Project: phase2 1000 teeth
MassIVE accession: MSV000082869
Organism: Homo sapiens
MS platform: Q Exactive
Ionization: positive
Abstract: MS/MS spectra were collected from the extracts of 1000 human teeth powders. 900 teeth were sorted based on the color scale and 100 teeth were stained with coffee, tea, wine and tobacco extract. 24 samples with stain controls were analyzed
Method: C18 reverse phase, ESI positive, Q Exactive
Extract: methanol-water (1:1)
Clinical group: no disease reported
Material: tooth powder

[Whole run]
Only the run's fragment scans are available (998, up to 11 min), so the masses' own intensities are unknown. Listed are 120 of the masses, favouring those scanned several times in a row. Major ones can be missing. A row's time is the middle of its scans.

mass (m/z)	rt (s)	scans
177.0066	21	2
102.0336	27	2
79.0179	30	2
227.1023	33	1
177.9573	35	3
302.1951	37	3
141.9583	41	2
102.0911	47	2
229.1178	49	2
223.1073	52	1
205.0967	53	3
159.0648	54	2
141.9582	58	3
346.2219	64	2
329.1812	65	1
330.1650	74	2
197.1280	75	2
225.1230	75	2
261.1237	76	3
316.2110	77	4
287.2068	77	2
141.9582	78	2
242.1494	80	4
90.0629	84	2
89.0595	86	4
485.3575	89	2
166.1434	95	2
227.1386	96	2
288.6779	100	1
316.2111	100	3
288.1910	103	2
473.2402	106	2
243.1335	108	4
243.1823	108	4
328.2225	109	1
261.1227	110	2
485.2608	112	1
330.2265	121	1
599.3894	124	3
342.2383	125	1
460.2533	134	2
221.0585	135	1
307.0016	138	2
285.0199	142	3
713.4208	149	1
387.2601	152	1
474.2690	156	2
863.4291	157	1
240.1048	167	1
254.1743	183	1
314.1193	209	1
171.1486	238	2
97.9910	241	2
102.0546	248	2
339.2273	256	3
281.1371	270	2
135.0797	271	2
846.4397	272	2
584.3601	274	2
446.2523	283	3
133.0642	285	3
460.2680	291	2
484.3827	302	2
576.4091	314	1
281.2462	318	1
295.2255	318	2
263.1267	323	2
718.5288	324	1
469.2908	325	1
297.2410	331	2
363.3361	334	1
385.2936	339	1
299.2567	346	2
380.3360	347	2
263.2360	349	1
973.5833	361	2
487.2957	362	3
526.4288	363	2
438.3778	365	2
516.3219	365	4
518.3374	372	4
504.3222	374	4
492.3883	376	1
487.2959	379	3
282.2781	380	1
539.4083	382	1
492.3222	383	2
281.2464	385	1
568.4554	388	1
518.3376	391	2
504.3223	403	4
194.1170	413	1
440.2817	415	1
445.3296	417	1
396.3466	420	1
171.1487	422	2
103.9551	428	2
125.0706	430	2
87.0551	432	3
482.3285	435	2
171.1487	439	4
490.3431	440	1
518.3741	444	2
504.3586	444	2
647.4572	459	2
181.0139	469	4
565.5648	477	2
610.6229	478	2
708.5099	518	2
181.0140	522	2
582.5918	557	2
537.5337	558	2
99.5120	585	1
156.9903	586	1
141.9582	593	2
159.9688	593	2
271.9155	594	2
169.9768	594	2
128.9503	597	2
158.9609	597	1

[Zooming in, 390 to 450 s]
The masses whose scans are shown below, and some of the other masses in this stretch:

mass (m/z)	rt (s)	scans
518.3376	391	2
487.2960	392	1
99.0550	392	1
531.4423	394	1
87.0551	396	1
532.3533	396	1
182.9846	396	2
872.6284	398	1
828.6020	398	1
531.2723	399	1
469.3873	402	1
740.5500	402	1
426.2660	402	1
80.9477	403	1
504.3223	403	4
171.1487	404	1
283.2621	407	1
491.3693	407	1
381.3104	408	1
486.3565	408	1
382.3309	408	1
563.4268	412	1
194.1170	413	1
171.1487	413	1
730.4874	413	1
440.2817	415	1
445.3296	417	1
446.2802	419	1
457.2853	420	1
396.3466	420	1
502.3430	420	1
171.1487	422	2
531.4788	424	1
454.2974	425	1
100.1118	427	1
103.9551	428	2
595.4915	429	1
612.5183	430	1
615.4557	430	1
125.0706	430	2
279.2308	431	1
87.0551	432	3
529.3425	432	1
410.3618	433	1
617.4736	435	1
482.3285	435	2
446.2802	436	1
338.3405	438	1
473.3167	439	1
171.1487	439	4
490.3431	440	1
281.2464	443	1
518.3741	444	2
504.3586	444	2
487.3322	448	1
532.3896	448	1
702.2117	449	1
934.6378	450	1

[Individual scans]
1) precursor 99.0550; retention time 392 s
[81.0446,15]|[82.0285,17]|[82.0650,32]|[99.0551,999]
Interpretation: Ion C4H7N2O+, likely [M+H]+ of C4H6N2O; structure open.

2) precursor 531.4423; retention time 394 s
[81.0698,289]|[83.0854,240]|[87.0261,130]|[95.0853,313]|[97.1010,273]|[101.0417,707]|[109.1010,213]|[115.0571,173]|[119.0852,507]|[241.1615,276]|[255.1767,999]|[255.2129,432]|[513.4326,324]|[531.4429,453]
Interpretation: Ion C31H63O4S+, likely [M+H]+ of C31H62O4S; structure open.
Peak assignments: 531.4429 = C31H63O4S+ (precursor) | 513.4326 = C31H61O3S+ loss of H2O | 255.2129 = C16H31S+ | 255.1767 = C15H27OS+ | 241.1615 = C14H25OS+ | 119.0852 = C9H11+ | 115.0571 = C6H11S+ | 109.1010 = C8H13+ | 101.0417 = C5H9S+ | 97.1010 = C7H13+ | 95.0853 = C7H11+ | 87.0261 = C4H7S+ | 83.0854 = C6H11+ | 81.0698 = C6H9+

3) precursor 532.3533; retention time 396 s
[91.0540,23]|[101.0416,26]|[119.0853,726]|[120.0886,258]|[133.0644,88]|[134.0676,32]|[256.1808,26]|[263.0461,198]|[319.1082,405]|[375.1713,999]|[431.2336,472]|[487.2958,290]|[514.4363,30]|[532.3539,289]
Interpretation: Tentative composition C31H48NO6+. What was isolated is the M+2 isotope of that ion.

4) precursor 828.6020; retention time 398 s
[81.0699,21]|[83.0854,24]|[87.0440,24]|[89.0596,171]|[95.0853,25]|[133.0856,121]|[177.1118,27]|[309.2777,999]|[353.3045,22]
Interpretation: [M+NH4]+ of C42H82O14; a weak lead is CCCCCCCCC=CCCCCCCCC(=O)OCCOCCOCCOCCOCCOCCOCCOCCOCCOCCOCCOCCO or something close to it.
Peak assignments: 309.2777 = C20H37O2+ | 133.0856 = C6H13O3+ | 89.0596 = C4H9O2+

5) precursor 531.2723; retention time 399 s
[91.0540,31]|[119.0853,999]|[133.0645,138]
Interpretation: Tentative formulas, best first: C33H39O6+, score 0.83. Top candidate: [M+H]+ of C33H38O6. Assuming C33H39O6+: fragments: 133.0645 C9H9O+, 119.0853 C9H11+. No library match.

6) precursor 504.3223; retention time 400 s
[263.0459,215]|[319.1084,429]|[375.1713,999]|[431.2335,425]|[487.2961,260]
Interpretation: Tentatively CC(C)(C)c1cc2c(c(C(C)(C)C)c1)OP(=O)(O)Oc1c(cc(C(C)(C)C)cc1C(C)(C)C)C2 (C29H43O4P, [M+NH4]+).
Peak assignments: 487.2961 = C29H44O4P+ loss of NH3 | 431.2335 = C25H36O4P+ loss of C4H11N | 375.1713 = C21H28O4P+ | 319.1084 = C17H20O4P+ | 263.0459 = C13H12O4P+
Chance of each structure for C29H43O4P [M+NH4]+: CC(C)(C)c1cc2c(c(C(C)(C)C)c1)OP(=O)(O)Oc1c(cc(C(C)(C)C)cc1C(C)(C)C)C2 63% | something else 37%

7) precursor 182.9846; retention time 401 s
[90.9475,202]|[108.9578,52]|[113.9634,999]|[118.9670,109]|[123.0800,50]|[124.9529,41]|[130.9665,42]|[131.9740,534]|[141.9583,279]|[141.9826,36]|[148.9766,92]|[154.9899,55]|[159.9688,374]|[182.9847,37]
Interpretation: Likely inorganic or metal-containing ion.

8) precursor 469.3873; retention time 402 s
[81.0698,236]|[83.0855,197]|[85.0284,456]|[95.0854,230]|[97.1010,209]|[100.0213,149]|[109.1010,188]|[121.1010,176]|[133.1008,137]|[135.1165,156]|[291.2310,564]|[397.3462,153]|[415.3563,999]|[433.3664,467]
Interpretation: Tentative composition C28H53O5+.
Peak assignments: 433.3664 = C28H49O3+ loss of 2 H2O | 415.3563 = C28H47O2+ loss of 3 H2O | 397.3462 = C28H45O+ | 135.1165 = C10H15+ | 133.1008 = C10H13+ | 121.1010 = C9H13+ | 109.1010 = C8H13+ | 97.1010 = C7H13+ | 95.0854 = C7H11+ | 85.0284 = C4H5O2+ | 83.0855 = C6H11+ | 81.0698 = C6H9+

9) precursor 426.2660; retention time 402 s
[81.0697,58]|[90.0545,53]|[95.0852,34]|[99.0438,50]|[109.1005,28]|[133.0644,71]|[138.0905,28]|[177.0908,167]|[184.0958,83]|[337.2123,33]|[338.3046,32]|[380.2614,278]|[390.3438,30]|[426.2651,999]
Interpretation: Losses from the precursor: CH2O2 to 380.2614. Tentative formulas, best first: C23H40NO4S+, score 0.87. Top candidate: [M+H]+ of C23H39NO4S. Assuming C23H40NO4S+: assigned ions: 380.2614 C22H38NO2S+, 338.3046 C21H40NO2+, 184.0958 C9H14NO3+, 177.0908 C11H13O2+, 138.0905 C8H12NO+, 133.0644 C9H9O+, 109.1005 C8H13+, 99.0438 C5H7O2+, 95.0852 C7H11+, 90.0545 C3H8NO2+, 81.0697 C6H9+. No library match.

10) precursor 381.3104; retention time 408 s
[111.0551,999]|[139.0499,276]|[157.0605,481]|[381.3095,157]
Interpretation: Small ions: 157.0605 C6H9N2O3+, 139.0499 C6H7N2O2+, 111.0551 C5H7N2O+. Formula: undetermined. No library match.

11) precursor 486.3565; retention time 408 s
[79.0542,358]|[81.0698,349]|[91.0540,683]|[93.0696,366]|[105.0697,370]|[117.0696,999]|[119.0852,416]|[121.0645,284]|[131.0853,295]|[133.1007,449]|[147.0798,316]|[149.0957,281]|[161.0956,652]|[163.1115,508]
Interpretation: Tentative composition C30H48NO4+.
Peak assignments: 163.1115 = C11H15O+ | 161.0956 = C11H13O+ | 149.0957 = C10H13O+ | 147.0798 = C10H11O+ | 133.1007 = C10H13+ | 131.0853 = C10H11+ | 121.0645 = C8H9O+ | 119.0852 = C9H11+ | 117.0696 = C9H9+ | 105.0697 = C8H9+ | 93.0696 = C7H9+ | 91.0540 = C7H7+ | 81.0698 = C6H9+ | 79.0542 = C6H7+

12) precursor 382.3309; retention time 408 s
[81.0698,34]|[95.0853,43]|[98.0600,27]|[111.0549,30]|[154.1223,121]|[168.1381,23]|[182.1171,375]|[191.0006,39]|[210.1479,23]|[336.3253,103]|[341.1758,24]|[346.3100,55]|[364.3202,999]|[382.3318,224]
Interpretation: Ion C23H44NO3+, likely [M+H]+ of C23H43NO3; structure open.
Peak assignments: 382.3318 = C23H44NO3+ (precursor) | 364.3202 = C23H42NO2+ loss of H2O | 346.3100 = C23H40NO+ loss of 2 H2O | 336.3253 = C22H42NO+ loss of CH2O2 | 182.1171 = C10H16NO2+ | 154.1223 = C9H16NO+ | 95.0853 = C7H11+

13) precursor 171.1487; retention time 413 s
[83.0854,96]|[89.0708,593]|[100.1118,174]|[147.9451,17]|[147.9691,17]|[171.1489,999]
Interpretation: Ion C9H19N2O+, likely [M+H]+ of C9H18N2O; structure open.
Peak assignments: 171.1489 = C9H19N2O+ (precursor) | 100.1118 = C6H14N+ loss of C3H5NO | 89.0708 = C3H9N2O+ loss of C6H10 | 83.0854 = C6H11+ loss of C3H8N2O
Chance of each structure for C9H18N2O [M+H]+: 1-Cyclohexyl-3-ethylurea, CCNC(=O)NC1CCCCC1 24% | 2-amino-N-cyclohexylpropanamide, CC(N)C(=O)NC1CCCCC1 7% | something else 69%

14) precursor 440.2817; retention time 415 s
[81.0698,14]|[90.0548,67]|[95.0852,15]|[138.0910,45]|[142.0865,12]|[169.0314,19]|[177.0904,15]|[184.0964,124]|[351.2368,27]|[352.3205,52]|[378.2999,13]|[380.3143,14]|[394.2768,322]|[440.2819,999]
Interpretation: Tentative composition C24H42NO4S+.
Peak assignments: 440.2819 = C24H42NO4S+ (precursor) | 394.2768 = C23H40NO2S+ loss of CH2O2 | 380.3143 = C23H42NO3+ loss of COS | 352.3205 = C22H42NO2+ loss of C2O2S | 184.0964 = C9H14NO3+ | 177.0904 = C11H13O2+ | 169.0314 = C8H9O2S+ | 138.0910 = C8H12NO+ | 95.0852 = C7H11+ | 90.0548 = C3H8NO2+ | 81.0698 = C6H9+

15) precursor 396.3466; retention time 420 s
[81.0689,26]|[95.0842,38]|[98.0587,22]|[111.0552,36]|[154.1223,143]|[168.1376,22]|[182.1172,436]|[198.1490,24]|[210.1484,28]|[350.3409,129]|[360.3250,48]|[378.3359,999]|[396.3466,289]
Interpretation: Ion C24H46NO3+, likely [M+H]+ of C24H45NO3; structure open.
Peak assignments: 396.3466 = C24H46NO3+ (precursor) | 378.3359 = C24H44NO2+ loss of H2O | 360.3250 = C24H42NO+ loss of 2 H2O | 350.3409 = C23H44NO+ loss of CH2O2 | 182.1172 = C10H16NO2+ | 154.1223 = C9H16NO+

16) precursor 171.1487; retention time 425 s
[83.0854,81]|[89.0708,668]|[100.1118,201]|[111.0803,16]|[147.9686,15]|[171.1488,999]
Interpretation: Ion C9H19N2O+, likely [M+H]+ of C9H18N2O; structure open.
Peak assignments: 171.1488 = C9H19N2O+ (precursor) | 100.1118 = C6H14N+ loss of C3H5NO | 89.0708 = C3H9N2O+ loss of C6H10 | 83.0854 = C6H11+ loss of C3H8N2O
Chance of each structure for C9H18N2O [M+H]+: 1-Cyclohexyl-3-ethylurea, CCNC(=O)NC1CCCCC1 24% | 2-amino-N-cyclohexylpropanamide, CC(N)C(=O)NC1CCCCC1 7% | something else 69%

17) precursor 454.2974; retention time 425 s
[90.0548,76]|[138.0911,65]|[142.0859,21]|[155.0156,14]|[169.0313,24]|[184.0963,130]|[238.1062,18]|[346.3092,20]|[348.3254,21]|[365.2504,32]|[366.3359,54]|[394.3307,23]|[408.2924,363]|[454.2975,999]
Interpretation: Tentative composition C25H44NO4S+.
Peak assignments: 454.2975 = C25H44NO4S+ (precursor) | 408.2924 = C24H42NO2S+ loss of CH2O2 | 394.3307 = C24H44NO3+ loss of COS | 366.3359 = C23H44NO2+ loss of C2O2S | 365.2504 = C22H37O2S+ loss of C3H7NO2 | 348.3254 = C23H42NO+ | 346.3092 = C23H40NO+ | 238.1062 = C12H16NO4+ | 184.0963 = C9H14NO3+ | 169.0313 = C8H9O2S+ | 142.0859 = C7H12NO2+ | 138.0911 = C8H12NO+ | 90.0548 = C3H8NO2+

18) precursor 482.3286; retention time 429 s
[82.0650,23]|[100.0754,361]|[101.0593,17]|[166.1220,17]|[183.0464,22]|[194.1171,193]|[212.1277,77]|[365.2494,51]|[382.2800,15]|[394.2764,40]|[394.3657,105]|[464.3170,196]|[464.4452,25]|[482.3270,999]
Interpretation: Formula C27H47NO4S ([M+H]+), rings plus double bonds: 5. No structure assigned.
Peak assignments: 482.3270 = C27H48NO4S+ (precursor) | 464.3170 = C27H46NO3S+ loss of H2O | 394.3657 = C25H48NO2+ loss of C2O2S | 394.2764 = C23H40NO2S+ loss of C4H8O2 | 365.2494 = C22H37O2S+ | 212.1277 = C11H18NO3+ | 194.1171 = C11H16NO2+ | 183.0464 = C9H11O2S+ | 166.1220 = C10H16NO+ | 101.0593 = C5H9O2+ | 100.0754 = C5H10NO+ | 82.0650 = C5H8N+

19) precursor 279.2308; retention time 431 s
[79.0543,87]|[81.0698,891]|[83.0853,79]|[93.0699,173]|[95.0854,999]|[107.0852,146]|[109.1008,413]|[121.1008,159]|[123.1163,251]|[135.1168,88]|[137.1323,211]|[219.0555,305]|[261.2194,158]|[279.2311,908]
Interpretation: Likely the lipid FA 18:3 (C18H30O2, [M+H]+).
Peak assignments: 279.2311 = C18H31O2+ (precursor) | 137.1323 = C10H17+ | 135.1168 = C10H15+ | 123.1163 = C9H15+ | 121.1008 = C9H13+ | 109.1008 = C8H13+ | 107.0852 = C8H11+ | 95.0854 = C7H11+ | 93.0699 = C7H9+ | 83.0853 = C6H11+ | 81.0698 = C6H9+ | 79.0543 = C6H7+

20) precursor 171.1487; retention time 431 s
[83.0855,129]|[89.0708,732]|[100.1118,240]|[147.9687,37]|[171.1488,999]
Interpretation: Ion C9H19N2O+, likely [M+H]+ of C9H18N2O; structure open.
Peak assignments: 171.1488 = C9H19N2O+ (precursor) | 100.1118 = C6H14N+ loss of C3H5NO | 89.0708 = C3H9N2O+ loss of C6H10 | 83.0855 = C6H11+ loss of C3H8N2O
Chance of each structure for C9H18N2O [M+H]+: 1-Cyclohexyl-3-ethylurea, CCNC(=O)NC1CCCCC1 24% | 2-amino-N-cyclohexylpropanamide, CC(N)C(=O)NC1CCCCC1 7% | something else 69%

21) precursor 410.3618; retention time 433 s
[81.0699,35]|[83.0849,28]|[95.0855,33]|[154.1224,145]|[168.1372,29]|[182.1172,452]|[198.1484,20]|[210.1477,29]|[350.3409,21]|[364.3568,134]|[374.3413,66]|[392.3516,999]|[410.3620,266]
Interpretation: Ion C25H48NO3+, likely [M+H]+ of C25H47NO3; structure open.
Peak assignments: 410.3620 = C25H48NO3+ (precursor) | 392.3516 = C25H46NO2+ loss of H2O | 374.3413 = C25H44NO+ loss of 2 H2O | 364.3568 = C24H46NO+ loss of CH2O2 | 182.1172 = C10H16NO2+ | 154.1224 = C9H16NO+

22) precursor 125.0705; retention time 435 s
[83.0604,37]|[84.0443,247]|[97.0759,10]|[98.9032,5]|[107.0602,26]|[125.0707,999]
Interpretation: Ion formula C6H9N2O+; adduct and structure open.
Peak assignments: 125.0707 = C6H9N2O+ (precursor) | 107.0602 = C6H7N2+ loss of H2O | 84.0443 = C4H6NO+ loss of C2H3N | 83.0604 = C4H7N2+ loss of C2H2O

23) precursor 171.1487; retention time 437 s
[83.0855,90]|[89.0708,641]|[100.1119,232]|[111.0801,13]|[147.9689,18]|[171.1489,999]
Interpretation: Ion C9H19N2O+, likely [M+H]+ of C9H18N2O; structure open.
Peak assignments: 171.1489 = C9H19N2O+ (precursor) | 100.1119 = C6H14N+ loss of C3H5NO | 89.0708 = C3H9N2O+ loss of C6H10 | 83.0855 = C6H11+ loss of C3H8N2O
Chance of each structure for C9H18N2O [M+H]+: 1-Cyclohexyl-3-ethylurea, CCNC(=O)NC1CCCCC1 24% | 2-amino-N-cyclohexylpropanamide, CC(N)C(=O)NC1CCCCC1 7% | something else 69%

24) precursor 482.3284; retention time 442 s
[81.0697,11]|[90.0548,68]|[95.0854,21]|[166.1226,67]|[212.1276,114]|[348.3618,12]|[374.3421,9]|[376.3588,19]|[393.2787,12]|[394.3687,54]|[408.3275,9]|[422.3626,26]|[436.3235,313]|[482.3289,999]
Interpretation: Tentative composition C27H48NO4S+. This spectrum alone may not be enough to confirm it.
Peak assignments: 482.3289 = C27H48NO4S+ (precursor) | 436.3235 = C26H46NO2S+ loss of CH2O2 | 422.3626 = C26H48NO3+ loss of COS | 212.1276 = C11H18NO3+ | 166.1226 = C10H16NO+ | 95.0854 = C7H11+ | 90.0548 = C3H8NO2+
Chance of each structure for C27H47NO4S [M+H]+: CSCCNC(=O)CCC(C)C1CCC2C3C(O)C(O)C4CC(O)CCC4(C)C3CCC12C 20% | CSCCNC(=O)CCC(C)C1CCC2C3C(O)CC4CC(O)CCC4(C)C3CC(O)C12C 10% | something else 70%

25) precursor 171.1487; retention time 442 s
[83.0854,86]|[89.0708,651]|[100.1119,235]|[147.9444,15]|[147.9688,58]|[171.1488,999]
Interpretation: Ion C9H19N2O+, likely [M+H]+ of C9H18N2O; structure open.
Peak assignments: 171.1488 = C9H19N2O+ (precursor) | 100.1119 = C6H14N+ loss of C3H5NO | 89.0708 = C3H9N2O+ loss of C6H10 | 83.0854 = C6H11+ loss of C3H8N2O
Chance of each structure for C9H18N2O [M+H]+: 1-Cyclohexyl-3-ethylurea, CCNC(=O)NC1CCCCC1 24% | 2-amino-N-cyclohexylpropanamide, CC(N)C(=O)NC1CCCCC1 7% | something else 69%

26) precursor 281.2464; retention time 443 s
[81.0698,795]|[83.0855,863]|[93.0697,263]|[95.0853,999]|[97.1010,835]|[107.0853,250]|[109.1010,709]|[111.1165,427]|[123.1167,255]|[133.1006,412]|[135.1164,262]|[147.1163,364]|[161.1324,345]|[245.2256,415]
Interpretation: Ion formula C18H33O2+; adduct and structure open.
Peak assignments: 245.2256 = C18H29+ loss of 2 H2O | 147.1163 = C11H15+ | 135.1164 = C10H15+ | 133.1006 = C10H13+ | 123.1167 = C9H15+ | 111.1165 = C8H15+ | 109.1010 = C8H13+ | 107.0853 = C8H11+ | 97.1010 = C7H13+ | 95.0853 = C7H11+ | 93.0697 = C7H9+ | 83.0855 = C6H11+ | 81.0698 = C6H9+

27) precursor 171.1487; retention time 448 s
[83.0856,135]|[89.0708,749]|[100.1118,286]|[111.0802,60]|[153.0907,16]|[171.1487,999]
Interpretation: Ion C9H19N2O+, likely [M+H]+ of C9H18N2O; structure open.
Peak assignments: 171.1487 = C9H19N2O+ (precursor) | 111.0802 = C7H11O+ loss of C2H8N2 | 100.1118 = C6H14N+ loss of C3H5NO | 89.0708 = C3H9N2O+ loss of C6H10 | 83.0856 = C6H11+ loss of C3H8N2O
Chance of each structure for C9H18N2O [M+H]+: 1-Cyclohexyl-3-ethylurea, CCNC(=O)NC1CCCCC1 24% | 2-amino-N-cyclohexylpropanamide, CC(N)C(=O)NC1CCCCC1 7% | something else 69%

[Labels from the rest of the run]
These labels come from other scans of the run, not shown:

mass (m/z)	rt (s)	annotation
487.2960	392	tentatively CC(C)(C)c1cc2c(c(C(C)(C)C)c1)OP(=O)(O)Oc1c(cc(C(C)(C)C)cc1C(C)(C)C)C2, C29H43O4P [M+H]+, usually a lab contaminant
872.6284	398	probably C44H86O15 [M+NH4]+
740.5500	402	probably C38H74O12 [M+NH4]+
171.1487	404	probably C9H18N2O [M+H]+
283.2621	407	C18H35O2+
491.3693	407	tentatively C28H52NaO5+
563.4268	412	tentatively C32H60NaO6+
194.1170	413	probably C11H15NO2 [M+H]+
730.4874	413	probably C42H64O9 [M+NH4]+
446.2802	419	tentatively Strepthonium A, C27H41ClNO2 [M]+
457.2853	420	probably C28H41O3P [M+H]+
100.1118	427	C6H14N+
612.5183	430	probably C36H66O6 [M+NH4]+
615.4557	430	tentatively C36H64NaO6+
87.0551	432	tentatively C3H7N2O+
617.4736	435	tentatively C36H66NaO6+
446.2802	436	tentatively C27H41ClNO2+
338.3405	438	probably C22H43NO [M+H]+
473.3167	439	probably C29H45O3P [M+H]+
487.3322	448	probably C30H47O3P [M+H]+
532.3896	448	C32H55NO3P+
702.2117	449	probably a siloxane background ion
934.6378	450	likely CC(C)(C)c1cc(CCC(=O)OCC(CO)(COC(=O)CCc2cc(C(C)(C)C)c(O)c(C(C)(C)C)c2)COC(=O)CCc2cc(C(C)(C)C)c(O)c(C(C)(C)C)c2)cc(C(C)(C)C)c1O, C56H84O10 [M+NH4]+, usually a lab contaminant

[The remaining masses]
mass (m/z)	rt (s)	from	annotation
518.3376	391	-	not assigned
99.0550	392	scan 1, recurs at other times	probably C4H6N2O [M+H]+ (perhaps background, or a peak's tail)
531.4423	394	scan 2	probably C31H62O4S [M+H]+
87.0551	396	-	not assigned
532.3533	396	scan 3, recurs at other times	perhaps an isotope peak of C31H48NO6+ (perhaps background, or a peak's tail)
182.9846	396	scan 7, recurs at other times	probably an inorganic or metal-containing ion (perhaps background, or a peak's tail)
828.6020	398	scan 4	tentatively CCCCCCCCC=CCCCCCCCC(=O)OCCOCCOCCOCCOCCOCCOCCOCCOCCOCCOCCOCCO or an isomer, C42H82O14 [M+NH4]+, usually a lab contaminant
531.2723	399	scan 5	not assigned
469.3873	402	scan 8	tentatively C28H53O5+
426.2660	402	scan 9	not assigned
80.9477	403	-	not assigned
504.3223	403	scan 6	tentatively CC(C)(C)c1cc2c(c(C(C)(C)C)c1)OP(=O)(O)Oc1c(cc(C(C)(C)C)cc1C(C)(C)C)C2, C29H43O4P [M+NH4]+, usually a lab contaminant
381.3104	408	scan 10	not assigned
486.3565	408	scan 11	tentatively C30H48NO4+
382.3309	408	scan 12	probably C23H43NO3 [M+H]+
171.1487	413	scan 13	probably C9H18N2O [M+H]+
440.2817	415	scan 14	tentatively C24H42NO4S+
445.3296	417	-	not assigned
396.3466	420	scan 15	probably C24H45NO3 [M+H]+
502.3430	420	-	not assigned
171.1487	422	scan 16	probably C9H18N2O [M+H]+
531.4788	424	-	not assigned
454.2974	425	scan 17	tentatively C25H44NO4S+
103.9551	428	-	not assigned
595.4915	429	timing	probably [M+H]+ of the molecule that gives 612.5183 (C36H66O6)
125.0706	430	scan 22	C6H9N2O+
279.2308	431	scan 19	likely FA 18:3, C18H30O2 [M+H]+
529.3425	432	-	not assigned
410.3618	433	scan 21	probably C25H47NO3 [M+H]+
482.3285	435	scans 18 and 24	probably C27H47NO4S [M+H]+
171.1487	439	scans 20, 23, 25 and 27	probably C9H18N2O [M+H]+
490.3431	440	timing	probably [M+NH4]+ of the molecule that gives 473.3167 (C29H45O3P)
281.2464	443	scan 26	C18H33O2+
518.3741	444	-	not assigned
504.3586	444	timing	probably [M+NH4]+ of the molecule that gives 487.3322 (C30H47O3P)

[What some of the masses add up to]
- At 430 s, 2 masses probably come from one molecule, C36H66O6: 612.5183 [M+NH4]+ and 595.4915 [M+H]+.
- At 439 s, 2 masses probably come from one molecule, C29H45O3P: 473.3167 [M+H]+ and 490.3431 [M+NH4]+.
- At 448 s, 2 masses probably come from one molecule, C30H47O3P: 487.3322 [M+H]+ and 504.3586 [M+NH4]+.